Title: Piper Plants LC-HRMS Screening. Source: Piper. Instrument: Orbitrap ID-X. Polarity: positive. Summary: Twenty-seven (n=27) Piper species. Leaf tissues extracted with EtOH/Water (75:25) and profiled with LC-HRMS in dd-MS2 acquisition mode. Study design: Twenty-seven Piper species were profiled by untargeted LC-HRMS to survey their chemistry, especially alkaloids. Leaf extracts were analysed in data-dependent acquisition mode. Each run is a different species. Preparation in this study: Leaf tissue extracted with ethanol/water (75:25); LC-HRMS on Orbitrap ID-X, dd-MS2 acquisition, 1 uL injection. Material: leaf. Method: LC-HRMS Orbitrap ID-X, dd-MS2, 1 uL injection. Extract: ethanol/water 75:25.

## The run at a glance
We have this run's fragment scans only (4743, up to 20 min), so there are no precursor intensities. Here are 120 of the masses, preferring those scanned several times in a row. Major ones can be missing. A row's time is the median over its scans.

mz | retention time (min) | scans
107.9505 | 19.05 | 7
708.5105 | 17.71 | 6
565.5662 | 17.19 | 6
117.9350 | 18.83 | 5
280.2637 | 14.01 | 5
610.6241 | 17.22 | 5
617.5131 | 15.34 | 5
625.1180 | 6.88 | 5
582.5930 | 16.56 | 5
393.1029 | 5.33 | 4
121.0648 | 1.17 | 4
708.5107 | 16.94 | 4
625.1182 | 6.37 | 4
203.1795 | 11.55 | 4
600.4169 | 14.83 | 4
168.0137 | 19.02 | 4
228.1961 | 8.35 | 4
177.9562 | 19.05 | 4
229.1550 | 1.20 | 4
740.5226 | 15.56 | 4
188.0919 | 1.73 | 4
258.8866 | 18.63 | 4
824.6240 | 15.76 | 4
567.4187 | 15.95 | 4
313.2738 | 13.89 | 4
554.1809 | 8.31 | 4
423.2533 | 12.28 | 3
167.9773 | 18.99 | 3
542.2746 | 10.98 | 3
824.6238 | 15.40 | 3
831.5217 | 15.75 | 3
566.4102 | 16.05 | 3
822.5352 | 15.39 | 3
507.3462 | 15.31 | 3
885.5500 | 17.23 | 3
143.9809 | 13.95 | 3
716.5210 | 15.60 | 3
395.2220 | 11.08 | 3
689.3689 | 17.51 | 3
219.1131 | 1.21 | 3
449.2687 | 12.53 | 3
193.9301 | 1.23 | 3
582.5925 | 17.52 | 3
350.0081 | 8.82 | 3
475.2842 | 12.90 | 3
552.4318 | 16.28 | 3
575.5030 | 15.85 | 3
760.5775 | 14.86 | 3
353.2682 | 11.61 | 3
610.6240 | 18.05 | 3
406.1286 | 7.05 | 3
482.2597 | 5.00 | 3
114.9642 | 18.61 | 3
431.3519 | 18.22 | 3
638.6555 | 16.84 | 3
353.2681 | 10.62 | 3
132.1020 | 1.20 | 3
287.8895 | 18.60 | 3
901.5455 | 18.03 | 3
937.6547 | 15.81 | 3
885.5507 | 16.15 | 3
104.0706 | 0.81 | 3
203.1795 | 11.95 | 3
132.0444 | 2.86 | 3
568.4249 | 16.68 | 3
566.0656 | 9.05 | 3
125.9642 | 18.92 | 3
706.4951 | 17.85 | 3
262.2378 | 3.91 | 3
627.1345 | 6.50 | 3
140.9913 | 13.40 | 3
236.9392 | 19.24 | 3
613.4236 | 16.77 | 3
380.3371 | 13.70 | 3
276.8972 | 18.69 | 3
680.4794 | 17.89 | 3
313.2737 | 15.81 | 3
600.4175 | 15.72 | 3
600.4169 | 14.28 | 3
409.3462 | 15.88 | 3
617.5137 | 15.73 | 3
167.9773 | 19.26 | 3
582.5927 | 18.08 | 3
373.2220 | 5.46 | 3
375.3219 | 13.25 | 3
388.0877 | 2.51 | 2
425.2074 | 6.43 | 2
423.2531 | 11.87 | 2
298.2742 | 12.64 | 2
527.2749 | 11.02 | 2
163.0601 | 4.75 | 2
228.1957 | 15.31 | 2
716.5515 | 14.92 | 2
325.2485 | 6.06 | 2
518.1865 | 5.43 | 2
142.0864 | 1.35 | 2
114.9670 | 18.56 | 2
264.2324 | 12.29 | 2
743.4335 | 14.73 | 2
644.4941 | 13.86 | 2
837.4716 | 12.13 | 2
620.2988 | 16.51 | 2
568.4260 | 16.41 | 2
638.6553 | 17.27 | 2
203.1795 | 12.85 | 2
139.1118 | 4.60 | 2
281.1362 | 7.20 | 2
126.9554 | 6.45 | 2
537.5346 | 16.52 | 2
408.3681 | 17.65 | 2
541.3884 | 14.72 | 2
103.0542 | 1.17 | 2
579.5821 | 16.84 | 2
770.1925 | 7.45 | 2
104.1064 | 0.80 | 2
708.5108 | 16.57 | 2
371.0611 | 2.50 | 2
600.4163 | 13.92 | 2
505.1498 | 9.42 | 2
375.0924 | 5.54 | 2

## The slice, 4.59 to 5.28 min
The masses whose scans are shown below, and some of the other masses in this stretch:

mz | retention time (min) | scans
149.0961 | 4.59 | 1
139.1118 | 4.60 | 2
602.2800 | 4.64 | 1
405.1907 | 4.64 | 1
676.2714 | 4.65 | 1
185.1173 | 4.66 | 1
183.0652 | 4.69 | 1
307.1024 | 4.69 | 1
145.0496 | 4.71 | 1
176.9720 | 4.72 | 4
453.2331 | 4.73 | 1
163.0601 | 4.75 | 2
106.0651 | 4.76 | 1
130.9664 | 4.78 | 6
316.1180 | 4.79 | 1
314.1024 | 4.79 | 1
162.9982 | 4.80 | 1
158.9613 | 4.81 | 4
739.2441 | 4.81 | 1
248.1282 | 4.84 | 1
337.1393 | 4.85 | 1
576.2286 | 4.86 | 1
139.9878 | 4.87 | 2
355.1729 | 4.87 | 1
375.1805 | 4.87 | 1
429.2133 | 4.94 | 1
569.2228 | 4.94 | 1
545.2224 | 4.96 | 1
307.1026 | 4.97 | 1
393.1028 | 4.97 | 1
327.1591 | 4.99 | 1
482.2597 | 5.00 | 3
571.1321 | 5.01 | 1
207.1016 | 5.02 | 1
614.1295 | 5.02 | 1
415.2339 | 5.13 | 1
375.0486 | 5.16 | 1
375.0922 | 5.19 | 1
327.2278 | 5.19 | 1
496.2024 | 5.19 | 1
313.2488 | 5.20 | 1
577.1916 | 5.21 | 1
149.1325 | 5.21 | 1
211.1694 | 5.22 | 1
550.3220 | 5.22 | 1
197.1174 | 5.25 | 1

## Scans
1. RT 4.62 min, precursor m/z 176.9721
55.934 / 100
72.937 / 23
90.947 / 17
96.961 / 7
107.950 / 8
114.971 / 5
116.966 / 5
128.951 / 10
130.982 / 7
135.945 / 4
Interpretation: Reads as inorganic or metal-containing ion. Confidence 0.80.

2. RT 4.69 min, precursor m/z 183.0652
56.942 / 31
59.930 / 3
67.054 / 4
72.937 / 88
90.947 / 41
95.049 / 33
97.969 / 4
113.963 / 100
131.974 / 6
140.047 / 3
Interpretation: Ion formula C9H11O4+; adduct and structure open. Much of the strong signal is not assigned to this ion.

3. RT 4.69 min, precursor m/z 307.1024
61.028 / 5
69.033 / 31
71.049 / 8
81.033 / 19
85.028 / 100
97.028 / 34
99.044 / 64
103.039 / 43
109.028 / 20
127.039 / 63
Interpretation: Ion formula C12H19O9+; adduct and structure open. Confidence 1.00.
Peaks: 61.028 C2H5O2+; 69.033 C4H5O+; 71.049 C4H7O+; 81.033 C5H5O+; 85.028 C4H5O2+; 97.028 C5H5O2+; 99.044 C5H7O2+; 103.039 C4H7O3+; 109.028 C6H5O2+; 127.039 C6H7O3+

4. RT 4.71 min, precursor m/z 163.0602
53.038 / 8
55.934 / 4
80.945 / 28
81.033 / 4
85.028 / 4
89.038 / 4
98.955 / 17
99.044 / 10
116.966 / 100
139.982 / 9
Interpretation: Ion formula C6H11O5+; adduct and structure open. Much of the strong signal is not assigned to this ion.

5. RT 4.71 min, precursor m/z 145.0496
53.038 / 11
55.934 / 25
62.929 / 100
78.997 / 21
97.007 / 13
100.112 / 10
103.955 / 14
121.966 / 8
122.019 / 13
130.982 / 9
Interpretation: Ion formula C6H9O4+; adduct and structure open. May be an in-source fragment. Much of the strong signal is not assigned to this ion.

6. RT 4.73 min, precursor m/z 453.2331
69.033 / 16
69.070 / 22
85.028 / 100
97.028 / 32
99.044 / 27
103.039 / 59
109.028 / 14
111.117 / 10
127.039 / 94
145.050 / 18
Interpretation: Ion formula C20H37O11+; adduct and structure open. Confidence 0.99.
Peaks: 69.033 C4H5O+; 69.070 C5H9+; 85.028 C4H5O2+; 97.028 C5H5O2+; 99.044 C5H7O2+; 103.039 C4H7O3+; 109.028 C6H5O2+; 111.117 C8H15+; 127.039 C6H7O3+; 145.050 C6H9O4+

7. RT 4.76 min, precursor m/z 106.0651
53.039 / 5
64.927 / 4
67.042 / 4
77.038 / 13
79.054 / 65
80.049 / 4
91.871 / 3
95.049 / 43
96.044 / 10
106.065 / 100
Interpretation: Ion formula C7H8N+; adduct and structure open. Confidence 0.99.
Peaks: 53.039 C4H5+; 77.038 C6H5+; 79.054 C6H7+; 80.049 C5H6N+; 106.065 C7H8N+ (precursor)

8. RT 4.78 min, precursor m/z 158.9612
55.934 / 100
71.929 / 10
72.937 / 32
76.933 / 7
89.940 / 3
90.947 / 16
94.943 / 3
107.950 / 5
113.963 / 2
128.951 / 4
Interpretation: Reads as inorganic or metal-containing ion. Confidence 0.80.

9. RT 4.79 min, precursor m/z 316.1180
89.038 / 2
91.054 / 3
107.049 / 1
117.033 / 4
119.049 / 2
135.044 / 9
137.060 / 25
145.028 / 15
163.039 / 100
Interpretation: Ion formula C17H18NO5+; adduct and structure open. Confidence 1.00.
Peaks: 135.044 C8H7O2+; 137.060 C8H9O2+; 145.028 C9H5O2+; 163.039 C9H7O3+

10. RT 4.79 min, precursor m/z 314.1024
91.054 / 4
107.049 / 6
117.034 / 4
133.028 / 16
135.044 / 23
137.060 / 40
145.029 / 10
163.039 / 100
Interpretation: Tentative composition C17H16NO5+. Confidence 0.51.
Peaks: 91.054 C7H7+; 107.049 C7H7O+; 117.034 C8H5O+; 133.028 C8H5O2+; 135.044 C8H7O2+; 137.060 C8H9O2+; 145.029 C9H5O2+; 163.039 C9H7O3+

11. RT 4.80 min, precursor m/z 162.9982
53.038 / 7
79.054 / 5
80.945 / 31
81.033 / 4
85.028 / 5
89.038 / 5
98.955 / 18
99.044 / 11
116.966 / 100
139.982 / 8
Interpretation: Reads as inorganic or metal-containing ion. This scan alone may not settle the call. Confidence 0.78.

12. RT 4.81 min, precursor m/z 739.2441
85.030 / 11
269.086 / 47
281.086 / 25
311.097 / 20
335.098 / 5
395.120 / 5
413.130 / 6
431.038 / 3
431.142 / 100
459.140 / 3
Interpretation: C34H43O18+; most likely C34H42O18 as [M+H]+. No structure assigned.

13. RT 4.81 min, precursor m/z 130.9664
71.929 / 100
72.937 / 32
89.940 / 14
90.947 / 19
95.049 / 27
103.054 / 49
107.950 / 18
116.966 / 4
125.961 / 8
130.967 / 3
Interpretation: Reads as inorganic or metal-containing ion. Confidence 0.80.

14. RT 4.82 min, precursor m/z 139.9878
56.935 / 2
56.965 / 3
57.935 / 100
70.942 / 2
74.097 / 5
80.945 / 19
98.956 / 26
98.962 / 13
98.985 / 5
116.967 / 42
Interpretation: Reads as inorganic or metal-containing ion. Confidence 0.80.

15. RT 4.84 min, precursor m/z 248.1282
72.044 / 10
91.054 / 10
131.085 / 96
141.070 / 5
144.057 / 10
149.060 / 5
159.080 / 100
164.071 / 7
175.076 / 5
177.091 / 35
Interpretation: Ion formula C14H18NO3+; adduct and structure open. Confidence 1.00.
Peaks: 72.044 C3H6NO+; 91.054 C7H7+; 131.085 C10H11+; 141.070 C11H9+; 149.060 C9H9O2+; 159.080 C11H11O+; 164.071 C9H10NO2+; 175.076 C11H11O2+; 177.091 C11H13O2+

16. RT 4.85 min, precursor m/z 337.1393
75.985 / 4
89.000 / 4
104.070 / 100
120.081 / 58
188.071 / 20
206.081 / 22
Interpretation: Tentative composition C16H21N2O6+. Confidence 0.74.
Peaks: 104.070 C4H10NO2+; 120.081 C8H10N+; 188.071 C11H10NO2+; 206.081 C11H12NO3+

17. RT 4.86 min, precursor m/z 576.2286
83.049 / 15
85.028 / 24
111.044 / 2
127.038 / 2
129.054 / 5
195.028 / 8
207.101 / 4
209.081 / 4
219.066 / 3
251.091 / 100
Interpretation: Tentative composition C25H38NO14+. Confidence 0.88.
Peaks: 83.049 C5H7O+; 85.028 C4H5O2+; 129.054 C6H9O3+; 195.028 C9H7O5+; 251.091 C13H15O5+

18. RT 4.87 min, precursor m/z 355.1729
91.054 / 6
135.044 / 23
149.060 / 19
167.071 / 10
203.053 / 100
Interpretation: Tentative composition C16H28NaO7+. Confidence 0.83.
Peaks: 91.054 C7H7+; 135.044 C8H7O2+; 149.060 C9H9O2+; 167.071 C9H11O3+; 203.053 C6H12NaO6+
Structure candidates for C16H28O7 [M+Na]+, most likely first: CC(C)C1(OC2OC(CO)C(O)C(O)C2O)CC=C(CO)CC1 (28%); not listed (72%)

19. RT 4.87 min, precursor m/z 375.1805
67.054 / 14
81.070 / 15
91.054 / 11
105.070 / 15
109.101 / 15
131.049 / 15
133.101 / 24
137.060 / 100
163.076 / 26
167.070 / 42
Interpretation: Likely Hexahydrocurcumin, COc1cc(CCC(=O)CC(O)CCc2ccc(O)c(OC)c2)ccc1O (C21H26O6, [M+H]+). Confidence 0.84.
Peaks: 67.054 C5H7+; 81.070 C6H9+; 91.054 C7H7+ benzyl/tropylium; 105.070 C8H9+; 109.101 C8H13+; 131.049 C9H7O+; 133.101 C10H13+; 137.060 C8H9O2+ (piece *Cc1ccc(O)c(OC)c1); 163.076 C10H11O2+; 167.070 C9H11O3+
Structure candidates for C21H26O6 [M+H]+, most likely first: Hexahydrocurcumin, COc1cc(CCC(=O)CC(O)CCc2ccc(O)c(OC)c2)ccc1O (84%); not listed (16%)

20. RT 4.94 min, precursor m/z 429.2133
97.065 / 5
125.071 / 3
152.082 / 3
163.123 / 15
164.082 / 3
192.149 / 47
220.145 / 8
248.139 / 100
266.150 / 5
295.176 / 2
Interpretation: Tentative formulas, best first: C22H29N4O5+, score 0.73; C19H31N6NaO2P+, score 0.20. The first would be C22H28N4O5 as [M+H]+. If C22H29N4O5+: assigned ions: 266.150 C13H20N3O3+, 248.139 C13H18N3O2+, 220.145 C12H18N3O+, 192.149 C11H18N3+, 163.123 C10H15N2+, 97.065 C6H9O+. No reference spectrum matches.

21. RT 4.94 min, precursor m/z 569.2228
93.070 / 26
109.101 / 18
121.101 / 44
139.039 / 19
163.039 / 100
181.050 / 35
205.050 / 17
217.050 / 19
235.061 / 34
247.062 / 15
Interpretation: Ion formula C27H37O13+; adduct and structure open. Confidence 0.99.
Peaks: 93.070 C7H9+; 109.101 C8H13+; 121.101 C9H13+; 139.039 C7H7O3+; 163.039 C9H7O3+; 181.050 C9H9O4+; 217.050 C12H9O4+; 235.061 C12H11O5+

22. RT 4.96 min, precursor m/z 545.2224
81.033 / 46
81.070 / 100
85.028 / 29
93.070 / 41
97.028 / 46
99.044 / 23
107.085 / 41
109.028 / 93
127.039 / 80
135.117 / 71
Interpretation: Tentative composition C25H37O13+. Confidence 0.81.
Peaks: 81.033 C5H5O+; 81.070 C6H9+; 85.028 C4H5O2+; 93.070 C7H9+; 97.028 C5H5O2+; 99.044 C5H7O2+; 107.085 C8H11+; 109.028 C6H5O2+; 127.039 C6H7O3+; 135.117 C10H15+

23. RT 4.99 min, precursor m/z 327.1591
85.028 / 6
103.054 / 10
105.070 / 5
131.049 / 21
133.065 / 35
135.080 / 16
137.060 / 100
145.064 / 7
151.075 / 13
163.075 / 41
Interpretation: Ion formula C20H23O4+; adduct and structure open. Confidence 1.00.
Peaks: 85.028 C4H5O2+; 103.054 C8H7+; 105.070 C8H9+; 131.049 C9H7O+; 133.065 C9H9O+; 135.080 C9H11O+; 137.060 C8H9O2+; 145.064 C10H9O+; 151.075 C9H11O2+; 163.075 C10H11O2+

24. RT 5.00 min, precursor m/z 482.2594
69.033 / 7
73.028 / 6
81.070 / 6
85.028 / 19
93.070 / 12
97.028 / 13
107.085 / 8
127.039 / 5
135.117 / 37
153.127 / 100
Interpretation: C21H40NO11+; most likely C21H36O11 as [M+NH4]+. No structure assigned. Confidence 0.95.
Peaks: 69.033 C4H5O+; 73.028 C3H5O2+; 81.070 C6H9+; 85.028 C4H5O2+; 93.070 C7H9+; 97.028 C5H5O2+; 107.085 C8H11+; 127.039 C6H7O3+; 135.117 C10H15+; 153.127 C10H17O+
Structure candidates for C21H36O11 [M+NH4]+, most likely first: C=CC1(C)CCC(C(C)(C)OC2OC(COC3OCC(O)(CO)C3O)C(O)C(O)C2O)O1 (13%); CC1(C)C2CCC(O)(COC3OC(COC4OCC(O)(CO)C4O)C(O)C(O)C3O)C1C2 (4%); CC1(C)OC2(C)CCC1CC2OC1OC(COC2OCC(O)(CO)C2O)C(O)C(O)C1O (4%); Linalool oxide D 3-[apiosyl-(1->6)-glucoside], C=CC1(C)CCC(OC2OC(COC3OCC(O)(CO)C3O)C(O)C(O)C2O)C(C)(C)O1 (4%); not listed (75%)

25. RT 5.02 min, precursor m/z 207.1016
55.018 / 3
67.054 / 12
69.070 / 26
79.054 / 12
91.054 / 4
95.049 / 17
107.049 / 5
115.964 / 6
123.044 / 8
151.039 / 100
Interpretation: Ion formula C12H15O3+; adduct and structure open. Confidence 1.00.
Peaks: 67.054 C5H7+; 69.070 C5H9+; 79.054 C6H7+; 95.049 C6H7O+; 107.049 C7H7O+; 123.044 C7H7O2+; 151.039 C8H7O3+

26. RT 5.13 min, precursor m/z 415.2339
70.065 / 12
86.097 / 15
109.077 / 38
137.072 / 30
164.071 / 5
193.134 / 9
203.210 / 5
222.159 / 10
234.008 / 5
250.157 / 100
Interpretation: Small ions: 86.097 C5H12N+, 70.065 C4H8N+. Possible markers: 86.097 (leucine or isoleucine immonium). No confident formula. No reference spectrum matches.

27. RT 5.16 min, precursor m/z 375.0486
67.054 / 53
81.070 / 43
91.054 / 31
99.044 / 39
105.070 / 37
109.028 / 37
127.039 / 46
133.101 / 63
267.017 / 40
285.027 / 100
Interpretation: Small ions: 133.101 C10H13+, 127.039 C6H7O3+, 109.028 C6H5O2+, 105.070 C8H9+, 99.044 C5H7O2+, 91.054 C7H7+, 81.070 C6H9+, 67.054 C5H7+. Possible markers: 91.054 (benzyl or tropylium). Tentative formulas, best first: C13H15N2O9S+, score 0.29. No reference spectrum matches.

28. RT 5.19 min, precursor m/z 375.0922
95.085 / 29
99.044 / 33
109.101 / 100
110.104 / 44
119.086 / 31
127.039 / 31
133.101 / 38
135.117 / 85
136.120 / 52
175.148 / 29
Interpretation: Ion formula C15H19O11+; adduct and structure open. This ion alone may not settle the call. Confidence 0.95.
Peaks: 95.085 C7H11+; 99.044 C5H7O2+; 109.101 C8H13+; 119.086 C9H11+; 127.039 C6H7O3+; 133.101 C10H13+; 135.117 C10H15+

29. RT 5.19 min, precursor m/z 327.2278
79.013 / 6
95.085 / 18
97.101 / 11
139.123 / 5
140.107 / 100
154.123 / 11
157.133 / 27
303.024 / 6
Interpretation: Tentative composition C17H31N2O4+. Confidence 0.80.
Peaks: 95.085 C7H11+; 97.101 C7H13+; 139.123 C8H15N2+; 140.107 C8H14NO+; 154.123 C9H16NO+; 157.133 C8H17N2O+

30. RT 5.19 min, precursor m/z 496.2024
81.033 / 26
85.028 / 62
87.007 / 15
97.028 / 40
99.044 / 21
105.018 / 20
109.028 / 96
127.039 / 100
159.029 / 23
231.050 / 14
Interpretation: C20H34NO13+; most likely C20H30O13 as [M+NH4]+. No structure assigned. Confidence 0.99.
Peaks: 81.033 C5H5O+; 85.028 C4H5O2+; 87.007 C3H3O3+; 97.028 C5H5O2+; 99.044 C5H7O2+; 105.018 C3H5O4+; 109.028 C6H5O2+; 127.039 C6H7O3+; 159.029 C6H7O5+; 231.050 C9H11O7+

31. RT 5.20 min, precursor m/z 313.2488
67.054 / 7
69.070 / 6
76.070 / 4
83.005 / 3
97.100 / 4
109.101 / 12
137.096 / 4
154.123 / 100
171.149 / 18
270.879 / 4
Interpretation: Ion formula C17H33N2O3+; adduct and structure open. Confidence 0.95.
Peaks: 67.054 C5H7+; 69.070 C5H9+; 109.101 C8H13+; 137.096 C9H13O+; 154.123 C9H16NO+; 171.149 C9H19N2O+

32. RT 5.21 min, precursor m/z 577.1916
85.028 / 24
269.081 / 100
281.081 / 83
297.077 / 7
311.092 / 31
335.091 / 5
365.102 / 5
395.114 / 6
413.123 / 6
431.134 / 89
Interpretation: C28H33O13+; most likely C28H32O13 as [M+H]+. No structure assigned. Confidence 0.94. Class: Flavonoids.
Peaks: 85.028 C4H5O2+; 269.081 C16H13O4+; 281.081 C17H13O4+; 311.092 C18H15O5+; 335.091 C20H15O5+; 365.102 C21H17O6+; 413.123 C22H21O8+; 431.134 C22H23O9+
Structure candidates for C28H32O13 [M+H]+, most likely first: COc1cc(O)c2c(=O)cc(-c3ccccc3)oc2c1C1OC(CO)C(O)C(O)C1OC1OC(C)C(O)C(O)C1O (in silico) (13%); not listed (87%)

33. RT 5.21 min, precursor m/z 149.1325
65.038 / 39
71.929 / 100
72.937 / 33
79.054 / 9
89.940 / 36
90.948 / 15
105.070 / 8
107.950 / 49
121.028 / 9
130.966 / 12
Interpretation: Tentative composition C11H17+. Much of the strong signal is not assigned to this ion.

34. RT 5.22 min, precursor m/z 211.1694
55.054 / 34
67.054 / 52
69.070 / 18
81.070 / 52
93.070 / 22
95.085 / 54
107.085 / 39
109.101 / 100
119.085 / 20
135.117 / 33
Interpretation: Probably FA 13:1;O, C13H24O3, as [M+H-H2O]+. Confidence 0.72.
Peaks: 55.054 C4H7+; 67.054 C5H7+; 69.070 C5H9+; 81.070 C6H9+; 93.070 C7H9+; 95.085 C7H11+; 107.085 C8H11+; 109.101 C8H13+; 135.117 C10H15+

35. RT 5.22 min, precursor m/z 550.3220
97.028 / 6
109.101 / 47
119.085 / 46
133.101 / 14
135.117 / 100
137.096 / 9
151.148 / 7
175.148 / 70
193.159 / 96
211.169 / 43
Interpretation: C26H48NO11+; most likely C26H44O11 as [M+NH4]+. No structure assigned. Confidence 0.93.
Peaks: 97.028 C5H5O2+; 109.101 C8H13+; 119.085 C9H11+; 133.101 C10H13+; 135.117 C10H15+; 137.096 C9H13O+; 151.148 C11H19+; 175.148 C13H19+; 193.159 C13H21O+; 211.169 C13H23O2+

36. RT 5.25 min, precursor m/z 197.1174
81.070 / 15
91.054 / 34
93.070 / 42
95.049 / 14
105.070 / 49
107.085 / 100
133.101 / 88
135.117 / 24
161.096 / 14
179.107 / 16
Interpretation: Likely Loliolide, CC1(C)CC(O)CC2(C)OC(=O)C=C12 (C11H16O3, [M+H]+). Confidence 0.86.
Peaks: 81.070 C6H9+; 91.054 C7H7+; 93.070 C7H9+; 95.049 C6H7O+; 105.070 C8H9+; 107.085 C8H11+; 133.101 C10H13+; 135.117 C10H15+; 161.096 C11H13O+; 179.107 C11H15O2+
Structure candidates for C11H16O3 [M+H]+, most likely first: Loliolide, CC1(C)CC(O)CC2(C)OC(=O)C=C12 (86%); not listed (14%)

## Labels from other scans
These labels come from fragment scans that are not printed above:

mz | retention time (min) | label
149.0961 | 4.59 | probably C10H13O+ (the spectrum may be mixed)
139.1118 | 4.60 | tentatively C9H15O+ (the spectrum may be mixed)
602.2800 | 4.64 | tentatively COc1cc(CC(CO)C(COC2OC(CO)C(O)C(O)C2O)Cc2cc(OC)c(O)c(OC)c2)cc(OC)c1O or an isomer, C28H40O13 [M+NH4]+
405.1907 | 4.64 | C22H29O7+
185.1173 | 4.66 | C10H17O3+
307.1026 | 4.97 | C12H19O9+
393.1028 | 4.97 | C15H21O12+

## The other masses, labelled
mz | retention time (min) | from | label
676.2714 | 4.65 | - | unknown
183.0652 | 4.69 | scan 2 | probably C9H11O4+ (the spectrum may be mixed)
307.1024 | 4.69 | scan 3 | C12H19O9+
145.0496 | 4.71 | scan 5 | probably C6H9O4+ (the spectrum may be mixed)
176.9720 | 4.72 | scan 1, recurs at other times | probably an inorganic or metal-containing ion (perhaps background, or a peak's tail)
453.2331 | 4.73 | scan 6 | C20H37O11+
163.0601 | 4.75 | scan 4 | probably C6H11O5+ (the spectrum may be mixed)
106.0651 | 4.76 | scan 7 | C7H8N+
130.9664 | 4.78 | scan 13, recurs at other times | probably an inorganic or metal-containing ion (perhaps background, or a peak's tail)
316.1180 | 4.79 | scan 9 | C17H18NO5+
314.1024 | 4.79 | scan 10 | tentatively C17H16NO5+
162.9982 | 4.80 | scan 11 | probably an inorganic or metal-containing ion
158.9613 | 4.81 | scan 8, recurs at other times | probably an inorganic or metal-containing ion (perhaps background, or a peak's tail)
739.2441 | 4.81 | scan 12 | probably C34H42O18 [M+H]+
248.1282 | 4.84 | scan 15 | C14H18NO3+
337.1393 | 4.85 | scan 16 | tentatively C16H21N2O6+
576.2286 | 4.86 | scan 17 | tentatively C25H38NO14+
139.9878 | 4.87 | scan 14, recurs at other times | probably an inorganic or metal-containing ion (perhaps background, or a peak's tail)
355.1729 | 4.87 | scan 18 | tentatively C16H28NaO7+
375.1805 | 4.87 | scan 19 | likely Hexahydrocurcumin, C21H26O6 [M+H]+
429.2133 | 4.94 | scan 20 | unknown
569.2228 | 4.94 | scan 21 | C27H37O13+
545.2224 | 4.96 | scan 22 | tentatively C25H37O13+
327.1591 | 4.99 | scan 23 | C20H23O4+
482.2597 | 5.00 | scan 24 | probably C21H36O11 [M+NH4]+
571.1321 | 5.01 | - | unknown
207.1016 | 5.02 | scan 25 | C12H15O3+
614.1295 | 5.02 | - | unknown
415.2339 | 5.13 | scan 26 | unknown
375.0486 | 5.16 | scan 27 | unknown
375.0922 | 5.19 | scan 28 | probably C15H19O11+
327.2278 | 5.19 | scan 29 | tentatively C17H31N2O4+
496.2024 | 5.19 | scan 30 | probably C20H30O13 [M+NH4]+
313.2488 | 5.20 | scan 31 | C17H33N2O3+
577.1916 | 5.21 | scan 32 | probably C28H32O13 [M+H]+
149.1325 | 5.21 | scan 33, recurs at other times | tentatively C11H17+ (the spectrum may be mixed) (perhaps background, or a peak's tail)
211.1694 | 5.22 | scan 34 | likely FA 13:1;O, C13H24O3 [M+H-H2O]+
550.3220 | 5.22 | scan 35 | probably C26H44O11 [M+NH4]+
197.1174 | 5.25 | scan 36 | likely Loliolide, C11H16O3 [M+H]+